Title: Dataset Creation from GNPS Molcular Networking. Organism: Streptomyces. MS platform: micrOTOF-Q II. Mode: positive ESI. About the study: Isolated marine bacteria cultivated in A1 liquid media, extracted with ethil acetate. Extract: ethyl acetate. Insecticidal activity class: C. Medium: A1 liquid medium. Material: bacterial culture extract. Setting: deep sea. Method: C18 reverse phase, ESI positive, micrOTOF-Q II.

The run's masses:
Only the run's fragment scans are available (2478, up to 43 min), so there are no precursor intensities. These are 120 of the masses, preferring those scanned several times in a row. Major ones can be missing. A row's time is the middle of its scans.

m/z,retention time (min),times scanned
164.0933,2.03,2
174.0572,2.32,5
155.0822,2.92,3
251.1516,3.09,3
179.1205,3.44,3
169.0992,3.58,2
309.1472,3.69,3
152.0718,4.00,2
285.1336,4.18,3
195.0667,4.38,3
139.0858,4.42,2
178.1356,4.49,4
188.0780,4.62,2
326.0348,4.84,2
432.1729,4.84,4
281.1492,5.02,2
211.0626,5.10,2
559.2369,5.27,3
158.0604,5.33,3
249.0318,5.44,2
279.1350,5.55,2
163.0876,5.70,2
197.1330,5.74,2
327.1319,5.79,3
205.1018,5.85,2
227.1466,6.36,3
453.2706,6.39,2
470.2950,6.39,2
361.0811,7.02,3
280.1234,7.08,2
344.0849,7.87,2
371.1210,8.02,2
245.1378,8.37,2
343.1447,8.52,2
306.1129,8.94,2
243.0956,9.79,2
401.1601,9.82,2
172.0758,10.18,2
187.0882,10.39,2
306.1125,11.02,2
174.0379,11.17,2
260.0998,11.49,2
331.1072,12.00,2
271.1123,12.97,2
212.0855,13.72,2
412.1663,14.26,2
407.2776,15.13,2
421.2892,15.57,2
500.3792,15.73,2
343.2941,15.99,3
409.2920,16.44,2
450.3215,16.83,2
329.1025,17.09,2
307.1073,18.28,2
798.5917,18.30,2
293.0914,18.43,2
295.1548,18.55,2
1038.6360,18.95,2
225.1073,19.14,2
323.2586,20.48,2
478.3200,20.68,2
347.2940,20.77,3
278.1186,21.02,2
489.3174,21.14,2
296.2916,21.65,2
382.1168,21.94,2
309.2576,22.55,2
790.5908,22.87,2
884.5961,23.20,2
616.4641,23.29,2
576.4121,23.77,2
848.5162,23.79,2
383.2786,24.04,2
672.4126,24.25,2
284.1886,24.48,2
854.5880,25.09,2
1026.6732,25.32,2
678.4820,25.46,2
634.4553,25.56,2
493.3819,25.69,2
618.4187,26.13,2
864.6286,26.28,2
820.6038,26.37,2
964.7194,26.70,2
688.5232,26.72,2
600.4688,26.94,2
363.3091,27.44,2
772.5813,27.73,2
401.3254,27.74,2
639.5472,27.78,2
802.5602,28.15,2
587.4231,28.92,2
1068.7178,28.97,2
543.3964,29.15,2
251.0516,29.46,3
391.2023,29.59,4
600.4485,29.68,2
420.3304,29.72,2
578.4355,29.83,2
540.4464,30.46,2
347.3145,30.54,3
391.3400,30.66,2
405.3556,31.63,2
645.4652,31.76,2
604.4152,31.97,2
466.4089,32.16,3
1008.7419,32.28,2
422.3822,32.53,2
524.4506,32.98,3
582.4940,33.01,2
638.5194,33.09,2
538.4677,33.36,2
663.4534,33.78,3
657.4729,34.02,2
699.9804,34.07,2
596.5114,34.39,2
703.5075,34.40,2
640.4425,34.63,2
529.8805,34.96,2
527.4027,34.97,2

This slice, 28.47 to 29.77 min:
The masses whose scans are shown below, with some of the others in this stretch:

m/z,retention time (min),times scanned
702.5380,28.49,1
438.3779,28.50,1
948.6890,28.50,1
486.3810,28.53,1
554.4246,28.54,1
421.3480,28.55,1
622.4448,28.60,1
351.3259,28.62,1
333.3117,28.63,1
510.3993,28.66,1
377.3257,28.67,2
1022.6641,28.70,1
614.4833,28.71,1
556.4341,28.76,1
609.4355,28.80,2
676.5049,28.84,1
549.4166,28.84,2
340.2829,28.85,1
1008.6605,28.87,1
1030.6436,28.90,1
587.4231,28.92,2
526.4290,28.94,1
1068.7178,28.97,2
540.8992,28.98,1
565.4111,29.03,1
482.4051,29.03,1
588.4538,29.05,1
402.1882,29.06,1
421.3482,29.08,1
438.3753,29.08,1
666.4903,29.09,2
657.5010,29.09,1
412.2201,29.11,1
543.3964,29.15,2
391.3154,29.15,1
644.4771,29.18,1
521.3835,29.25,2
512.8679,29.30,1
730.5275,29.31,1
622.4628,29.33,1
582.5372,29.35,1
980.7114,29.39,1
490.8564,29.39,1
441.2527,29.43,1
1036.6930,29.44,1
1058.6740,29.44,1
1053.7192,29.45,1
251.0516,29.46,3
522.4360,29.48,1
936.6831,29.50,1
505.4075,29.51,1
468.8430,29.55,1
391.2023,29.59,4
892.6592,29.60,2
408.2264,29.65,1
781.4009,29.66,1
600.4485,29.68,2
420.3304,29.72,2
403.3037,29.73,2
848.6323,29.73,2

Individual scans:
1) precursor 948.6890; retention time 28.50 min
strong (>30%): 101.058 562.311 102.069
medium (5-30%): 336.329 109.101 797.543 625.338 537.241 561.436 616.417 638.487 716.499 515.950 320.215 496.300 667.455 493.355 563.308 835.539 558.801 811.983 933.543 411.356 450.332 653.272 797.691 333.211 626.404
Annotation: Best ion formula, uncertain: C51H99NO12P+.

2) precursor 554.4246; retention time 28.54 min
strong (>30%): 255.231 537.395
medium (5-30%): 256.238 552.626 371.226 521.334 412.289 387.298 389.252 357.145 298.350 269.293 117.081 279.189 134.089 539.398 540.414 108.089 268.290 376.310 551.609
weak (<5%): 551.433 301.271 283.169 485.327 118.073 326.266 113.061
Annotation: [M+NH4]+ of C28H56O9; a weak lead is CCCCCCCCCCCCCC(=O)OCCOCCOCCOCCOCCOCCOCCO or something close to it. Class: Fatty Acyls. A better scan would help confirm this.

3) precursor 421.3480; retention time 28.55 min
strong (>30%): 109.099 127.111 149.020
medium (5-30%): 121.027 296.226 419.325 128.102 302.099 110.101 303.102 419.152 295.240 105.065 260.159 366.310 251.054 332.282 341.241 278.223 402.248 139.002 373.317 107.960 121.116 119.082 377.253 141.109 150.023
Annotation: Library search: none. No confident formula. By mass alone: 105.065 C3H9N2O2+.

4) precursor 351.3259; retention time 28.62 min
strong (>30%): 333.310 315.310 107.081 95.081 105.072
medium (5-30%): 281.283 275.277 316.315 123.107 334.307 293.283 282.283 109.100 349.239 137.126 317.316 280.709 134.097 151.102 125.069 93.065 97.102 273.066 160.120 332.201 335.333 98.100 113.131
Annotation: Best ion formula, uncertain: C23H43O2+. Some main peaks are unassigned, so the spectrum may be mixed.

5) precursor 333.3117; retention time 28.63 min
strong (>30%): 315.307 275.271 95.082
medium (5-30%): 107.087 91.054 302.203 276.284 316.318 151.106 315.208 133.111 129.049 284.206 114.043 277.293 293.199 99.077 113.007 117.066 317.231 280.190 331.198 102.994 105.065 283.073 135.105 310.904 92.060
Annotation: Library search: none. No confident formula. By mass alone: 151.106 C5H15N2O3+, 105.065 C3H9N2O2+, 91.054 C7H7+. Often a marker: 91.054 (benzyl or tropylium); isomers are possible.

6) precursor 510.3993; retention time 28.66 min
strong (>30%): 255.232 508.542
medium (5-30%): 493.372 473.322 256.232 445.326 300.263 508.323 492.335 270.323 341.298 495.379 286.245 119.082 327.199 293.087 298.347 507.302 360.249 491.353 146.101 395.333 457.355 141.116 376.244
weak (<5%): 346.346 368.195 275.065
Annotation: Best ion formula, uncertain: C26H56NO8+.

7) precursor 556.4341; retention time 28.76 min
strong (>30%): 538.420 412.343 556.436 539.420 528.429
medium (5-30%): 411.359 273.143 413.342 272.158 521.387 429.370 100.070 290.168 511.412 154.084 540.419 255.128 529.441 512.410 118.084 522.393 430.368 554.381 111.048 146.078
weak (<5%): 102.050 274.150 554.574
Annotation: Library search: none. No confident formula. Neutral losses: H2O to 538.420, CH3NO to 511.412.

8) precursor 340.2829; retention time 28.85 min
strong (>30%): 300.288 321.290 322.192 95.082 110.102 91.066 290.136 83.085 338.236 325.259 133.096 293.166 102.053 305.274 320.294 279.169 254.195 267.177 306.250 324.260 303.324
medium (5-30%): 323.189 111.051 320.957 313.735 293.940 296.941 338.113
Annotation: Best ion formula, uncertain: C20H38NO3+.

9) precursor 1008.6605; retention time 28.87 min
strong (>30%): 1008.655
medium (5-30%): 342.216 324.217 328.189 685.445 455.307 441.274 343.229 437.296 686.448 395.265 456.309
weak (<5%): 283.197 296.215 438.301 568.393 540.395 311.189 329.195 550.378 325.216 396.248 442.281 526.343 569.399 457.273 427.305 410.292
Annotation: Likely formula C51H89N7O13 ([M+H]+, ion C51H90N7O13+).
Candidates for C51H89N7O13 [M+H]+, with the chance of each:
- Surfactin A, CC(C)CCCCCCCC1CC(=O)NC(CCC(=O)O)C(=O)NC(CC(C)C)C(=O)NC(CC(C)C)C(=O)NC(C(C)C)C(=O)NC(CC(=O)O)C(=O)NC(CC(C)C)C(=O)NC(CC(C)C)C(=O)O1 (0.09)
- CCC(C)C1NC(=O)C(CC(C)C)NC(=O)C(CC(=O)O)NC(=O)C(C(C)C)NC(=O)C(CC(C)C)NC(=O)C(CC(C)C)NC(=O)C(CCC(=O)O)NC(=O)CC(CCCCCCCC(C)C)OC1=O (0.03)
- other (0.88)

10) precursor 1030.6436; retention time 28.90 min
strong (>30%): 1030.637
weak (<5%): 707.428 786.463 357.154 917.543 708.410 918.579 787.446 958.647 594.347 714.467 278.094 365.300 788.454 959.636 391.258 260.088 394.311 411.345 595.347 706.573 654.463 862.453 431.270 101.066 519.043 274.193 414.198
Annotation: Appears at about the same time as scan 9, and together they fit one molecule, C51H89N7O13, as [M+H]+ there and [M+Na]+ here. The ion is then C51H89N7NaO13+.

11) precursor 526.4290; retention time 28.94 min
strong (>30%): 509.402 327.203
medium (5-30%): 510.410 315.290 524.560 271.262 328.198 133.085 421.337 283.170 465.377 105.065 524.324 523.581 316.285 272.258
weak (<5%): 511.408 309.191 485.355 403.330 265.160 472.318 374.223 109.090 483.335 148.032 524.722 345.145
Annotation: Likely formula C27H56O8 ([M+NH4]+, ion C27H60NO8+).

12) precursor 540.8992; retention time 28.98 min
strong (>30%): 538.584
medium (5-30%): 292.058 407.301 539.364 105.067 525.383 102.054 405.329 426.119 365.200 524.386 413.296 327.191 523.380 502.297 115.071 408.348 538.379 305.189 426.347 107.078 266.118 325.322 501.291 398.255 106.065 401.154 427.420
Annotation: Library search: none. No confident formula. By mass alone: 106.065 C7H8N+, 102.054 C4H8NO2+.

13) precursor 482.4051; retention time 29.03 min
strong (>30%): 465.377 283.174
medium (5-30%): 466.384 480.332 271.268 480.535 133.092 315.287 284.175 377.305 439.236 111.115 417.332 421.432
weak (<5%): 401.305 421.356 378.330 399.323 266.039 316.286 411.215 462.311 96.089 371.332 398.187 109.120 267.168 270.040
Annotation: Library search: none. No confident formula. Neutral losses: NH3 to 465.377. By mass alone: 111.115 C8H15+.

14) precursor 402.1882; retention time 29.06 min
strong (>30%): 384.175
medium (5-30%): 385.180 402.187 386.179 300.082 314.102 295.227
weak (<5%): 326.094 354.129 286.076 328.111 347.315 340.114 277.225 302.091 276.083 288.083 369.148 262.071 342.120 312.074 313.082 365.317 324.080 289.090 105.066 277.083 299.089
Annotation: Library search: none. Tentative formulas, best first: C17H28N3O8+ 0.13. Neutral losses: H2O to 384.175.

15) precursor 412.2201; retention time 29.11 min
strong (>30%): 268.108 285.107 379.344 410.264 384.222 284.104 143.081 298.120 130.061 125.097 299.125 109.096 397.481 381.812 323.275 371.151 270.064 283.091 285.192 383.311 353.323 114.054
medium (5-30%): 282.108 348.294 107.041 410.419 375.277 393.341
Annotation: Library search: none. No confident formula. Neutral losses: CO to 384.222. By mass alone: 143.081 C6H11N2O2+, 114.054 C5H8NO2+.

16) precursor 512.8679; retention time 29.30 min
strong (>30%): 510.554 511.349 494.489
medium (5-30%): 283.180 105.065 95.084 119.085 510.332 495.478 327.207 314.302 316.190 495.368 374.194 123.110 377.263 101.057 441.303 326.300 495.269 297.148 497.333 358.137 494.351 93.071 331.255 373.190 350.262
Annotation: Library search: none. No confident formula. By mass alone: 119.085 C9H11+, 105.065 C3H9N2O2+.

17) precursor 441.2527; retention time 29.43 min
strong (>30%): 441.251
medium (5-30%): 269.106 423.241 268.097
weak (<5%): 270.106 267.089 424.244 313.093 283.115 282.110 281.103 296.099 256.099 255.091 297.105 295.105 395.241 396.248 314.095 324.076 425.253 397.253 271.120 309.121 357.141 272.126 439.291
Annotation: Likely formula C29H32N2O2 ([M+H]+, ion C29H33N2O2+). Class: Quinolines and derivatives.
Candidates for C29H32N2O2 [M+H]+, with the chance of each:
- 10-[4-(acridin-9-ylamino)phenyl]decanoic acid, O=C(O)CCCCCCCCCc1ccc(Nc2c3ccccc3nc3ccccc23)cc1 (0.41)
- N#Cc1cccc(OCCCCN2CCC(C(O)(c3ccccc3)c3ccccc3)CC2)c1 (in silico) (0.03)
- other (0.56)

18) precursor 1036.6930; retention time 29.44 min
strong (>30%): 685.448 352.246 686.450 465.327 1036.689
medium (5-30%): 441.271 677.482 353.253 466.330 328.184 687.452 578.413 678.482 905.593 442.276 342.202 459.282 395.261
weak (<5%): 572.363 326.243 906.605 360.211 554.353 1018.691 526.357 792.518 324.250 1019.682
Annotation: Likely formula C53H93N7O13 ([M+H]+, ion C53H94N7O13+). Class: Peptidomimetics.
Candidates for C53H93N7O13 [M+H]+, with the chance of each:
- Surfactin C, CC(C)CCCCCCCCCC1CC(O)=NC(CCC(=O)O)C(O)=NC(CC(C)C)C(O)=NC(CC(C)C)C(O)=NC(C(C)C)C(O)=NC(CC(=O)O)C(O)=NC(CC(C)C)C(O)=NC(CC(C)C)C(=O)O1 (0.12)
- CC(C)CCCCCCCCCCC1OC(=O)C(CC(C)C)NC(=O)C(CC(C)C)NC(=O)C(CC(=O)O)NC(=O)C(C(C)C)NC(=O)C(CC(C)C)NC(=O)C(CC(C)C)NC(=O)C(CCC(=O)O)NC1=O (0.07)
- CCC(C)CCCCCCCCC1CC(O)=NC(CCC(=O)O)C(O)=NC(CC(C)C)C(O)=NC(CC(C)C)C(O)=NC(C(C)C)C(O)=NC(CC(=O)O)C(O)=NC(CC(C)C)C(O)=NC(CC(C)C)C(=O)O1 (0.06)
- other (0.75)

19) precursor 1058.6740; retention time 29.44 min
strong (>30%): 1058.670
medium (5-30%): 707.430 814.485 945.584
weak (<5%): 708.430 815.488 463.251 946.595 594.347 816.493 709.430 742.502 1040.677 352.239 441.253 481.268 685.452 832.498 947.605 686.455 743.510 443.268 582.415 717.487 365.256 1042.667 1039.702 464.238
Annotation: Elutes with scan 18, and the two masses fit one molecule, C53H93N7O13, as [M+H]+ there and [M+Na]+ here. That would make the ion C53H93N7NaO13+.

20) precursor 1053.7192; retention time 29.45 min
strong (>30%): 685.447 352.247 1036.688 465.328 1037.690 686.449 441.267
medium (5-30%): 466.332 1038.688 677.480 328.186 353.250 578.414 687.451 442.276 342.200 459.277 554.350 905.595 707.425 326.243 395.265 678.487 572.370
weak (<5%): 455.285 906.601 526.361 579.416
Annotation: Elutes with scan 18, and together they fit one molecule, C53H93N7O13, as [M+H]+ there and [M+NH4]+ here. The ion is then C53H97N8O13+.
Candidates for C53H93N7O13 [M+NH4]+, with the chance of each:
- Surfactin C, CC(C)CCCCCCCCCC1CC(O)=NC(CCC(=O)O)C(O)=NC(CC(C)C)C(O)=NC(CC(C)C)C(O)=NC(C(C)C)C(O)=NC(CC(=O)O)C(O)=NC(CC(C)C)C(O)=NC(CC(C)C)C(=O)O1 (0.16)
- CCCCCCCCCCCCC1CC(=O)NC(CCC(=O)O)C(=O)NC(CC(C)C)C(=O)NC(CC(C)C)C(=O)NC(C(C)C)C(=O)NC(CC(=O)O)C(=O)NC(CC(C)C)C(=O)NC(CC(C)C)C(=O)O1 (0.07)
- Esperin, CCCCCCCCCCCCC1CC(=O)NC(CCC(=O)O)C(=O)NC(CC(C)C)C(=O)NC(CC(C)C)C(=O)NC(C(C)C)C(=O)NC(C(=O)NC(CC(C)C)C(=O)NC(CC(C)C)C(=O)O)CC(=O)O1 (0.06)
- CCC(C)CCCCCCCCC1CC(=O)NC(CCC(=O)O)C(=O)NC(CC(C)C)C(=O)NC(CC(C)C)C(=O)NC(C(C)C)C(=O)NC(CC(=O)O)C(=O)NC(CC(C)C)C(=O)NC(C(C)CC)C(=O)O1 (0.05)
- CCC(C)CCCCCCCC1CC(=O)NC(CCC(=O)OC)C(=O)NC(CC(C)C)C(=O)NC(CC(C)C)C(=O)NC(C(C)C)C(=O)NC(CC(=O)O)C(=O)NC(CC(C)C)C(=O)NC(CC(C)C)C(=O)O1 (0.04)
- other (0.62)

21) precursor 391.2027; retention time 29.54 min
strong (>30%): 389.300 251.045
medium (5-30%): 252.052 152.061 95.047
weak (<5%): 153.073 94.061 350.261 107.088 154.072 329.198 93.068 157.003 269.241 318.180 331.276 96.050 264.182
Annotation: Composition C22H32O4P+; not identified further. Class: Organic phosphoric acids and derivatives.

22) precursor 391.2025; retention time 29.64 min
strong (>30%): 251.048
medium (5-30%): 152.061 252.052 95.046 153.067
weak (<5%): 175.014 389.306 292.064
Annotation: Composition C22H32O4P+; not identified further. A better scan would help confirm this.

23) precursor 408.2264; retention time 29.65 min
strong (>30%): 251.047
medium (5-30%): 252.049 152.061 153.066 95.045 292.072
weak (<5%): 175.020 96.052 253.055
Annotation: Likely Isodecyl diphenyl phosphate, CC(C)CCCCCCCOP(=O)(Oc1ccccc1)Oc1ccccc1 or a close isomer (C22H31O4P, [M+NH4]+). Class: Organic phosphoric acids and derivatives.
Candidates for C22H31O4P [M+NH4]+, with the chance of each:
- Isodecyl diphenyl phosphate, CC(C)CCCCCCCOP(=O)(Oc1ccccc1)Oc1ccccc1 (0.49)
- decyl diphenyl phosphate, CCCCCCCCCCOP(=O)(Oc1ccccc1)Oc1ccccc1 (0.08)
- 3,7-dimethyloctyl diphenyl phosphate, CC(C)CCCC(C)CCOP(=O)(Oc1ccccc1)Oc1ccccc1 (0.05)
- other (0.38)

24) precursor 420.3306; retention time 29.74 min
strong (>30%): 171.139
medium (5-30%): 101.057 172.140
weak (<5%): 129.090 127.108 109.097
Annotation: Best ion formula, uncertain: C22H46NO6+.

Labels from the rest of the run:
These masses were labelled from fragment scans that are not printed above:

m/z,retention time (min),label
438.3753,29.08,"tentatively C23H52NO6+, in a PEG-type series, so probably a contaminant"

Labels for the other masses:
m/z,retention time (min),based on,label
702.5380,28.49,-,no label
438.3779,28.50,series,"probably an ethoxylated polymer, in a series 44.026 Da apart in neutral mass"
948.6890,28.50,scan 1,tentatively C51H99NO12P+
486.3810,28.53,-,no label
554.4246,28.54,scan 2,"tentatively CCCCCCCCCCCCCC(=O)OCCOCCOCCOCCOCCOCCOCCO or an isomer, C28H56O9 [M+NH4]+, usually a lab contaminant"
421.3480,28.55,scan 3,no label
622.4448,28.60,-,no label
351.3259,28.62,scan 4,tentatively C23H43O2+ (the spectrum may be mixed)
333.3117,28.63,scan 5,no label
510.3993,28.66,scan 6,tentatively C26H56NO8+
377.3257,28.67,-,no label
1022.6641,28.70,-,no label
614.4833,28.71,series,"probably an ethoxylated polymer, in a series 44.026 Da apart in neutral mass"
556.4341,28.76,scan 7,no label
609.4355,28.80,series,"probably an ethoxylated polymer, in a series 44.026 Da apart in neutral mass"
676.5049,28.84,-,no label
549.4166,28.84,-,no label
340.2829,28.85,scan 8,tentatively C20H38NO3+
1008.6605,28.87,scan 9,probably C51H89N7O13 [M+H]+
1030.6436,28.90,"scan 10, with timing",probably [M+Na]+ of the molecule that gives 1008.6605 (C51H89N7O13)
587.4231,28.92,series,"probably an ethoxylated polymer, in a series 44.026 Da apart in neutral mass"
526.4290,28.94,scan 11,probably C27H56O8 [M+NH4]+
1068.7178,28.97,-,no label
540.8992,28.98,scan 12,no label
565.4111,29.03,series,"probably an ethoxylated polymer, in a series 44.026 Da apart in neutral mass"
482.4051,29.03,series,"probably an ethoxylated polymer, in a series 44.026 Da apart in neutral mass"
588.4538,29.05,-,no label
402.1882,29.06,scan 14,no label
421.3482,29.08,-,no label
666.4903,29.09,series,"probably an ethoxylated polymer, in a series 44.026 Da apart in neutral mass"
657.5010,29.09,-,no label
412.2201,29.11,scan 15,no label
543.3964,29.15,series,"probably an ethoxylated polymer, in a series 44.026 Da apart in neutral mass"
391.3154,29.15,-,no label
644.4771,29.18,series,"probably an ethoxylated polymer, in a series 44.026 Da apart in neutral mass"
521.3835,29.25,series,"probably an ethoxylated polymer, in a series 44.026 Da apart in neutral mass"
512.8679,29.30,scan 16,no label
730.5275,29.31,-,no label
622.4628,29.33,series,"probably an ethoxylated polymer, in a series 44.026 Da apart in neutral mass"
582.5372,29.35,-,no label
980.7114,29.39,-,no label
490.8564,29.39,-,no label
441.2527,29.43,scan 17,probably C29H32N2O2 [M+H]+
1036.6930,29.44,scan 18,probably C53H93N7O13 [M+H]+
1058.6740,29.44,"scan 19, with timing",probably [M+Na]+ of the molecule that gives 1036.6930 (C53H93N7O13)
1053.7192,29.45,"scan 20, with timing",probably [M+NH4]+ of the molecule that gives 1036.6930 (C53H93N7O13)
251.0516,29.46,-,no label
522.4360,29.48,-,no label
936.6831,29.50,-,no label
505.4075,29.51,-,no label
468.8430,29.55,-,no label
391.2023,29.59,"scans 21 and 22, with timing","probably [M+H]+ of the molecule that gives 408.2264 (likely Isodecyl diphenyl phosphate or an isomer), usually a lab contaminant"
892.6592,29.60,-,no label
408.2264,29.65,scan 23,"likely Isodecyl diphenyl phosphate or an isomer, C22H31O4P [M+NH4]+, usually a lab contaminant"
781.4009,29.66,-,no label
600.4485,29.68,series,"probably an ethoxylated polymer, in a series 44.026 Da apart in neutral mass"
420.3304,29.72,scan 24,tentatively C22H46NO6+
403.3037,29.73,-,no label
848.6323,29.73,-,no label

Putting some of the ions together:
- At 28.87 min, 2 masses probably come from one molecule, C51H89N7O13: 1008.6605 [M+H]+ and 1030.6436 [M+Na]+.
- At 29.44 min, 3 masses probably come from one molecule, C53H93N7O13: 1036.6930 [M+H]+, 1058.6740 [M+Na]+ and 1053.7192 [M+NH4]+.
- At 29.65 min, 2 masses probably come from one molecule, likely Isodecyl diphenyl phosphate or an isomer (C22H31O4P), usually a lab contaminant: 408.2264 [M+NH4]+ and 391.2023 [M+H]+.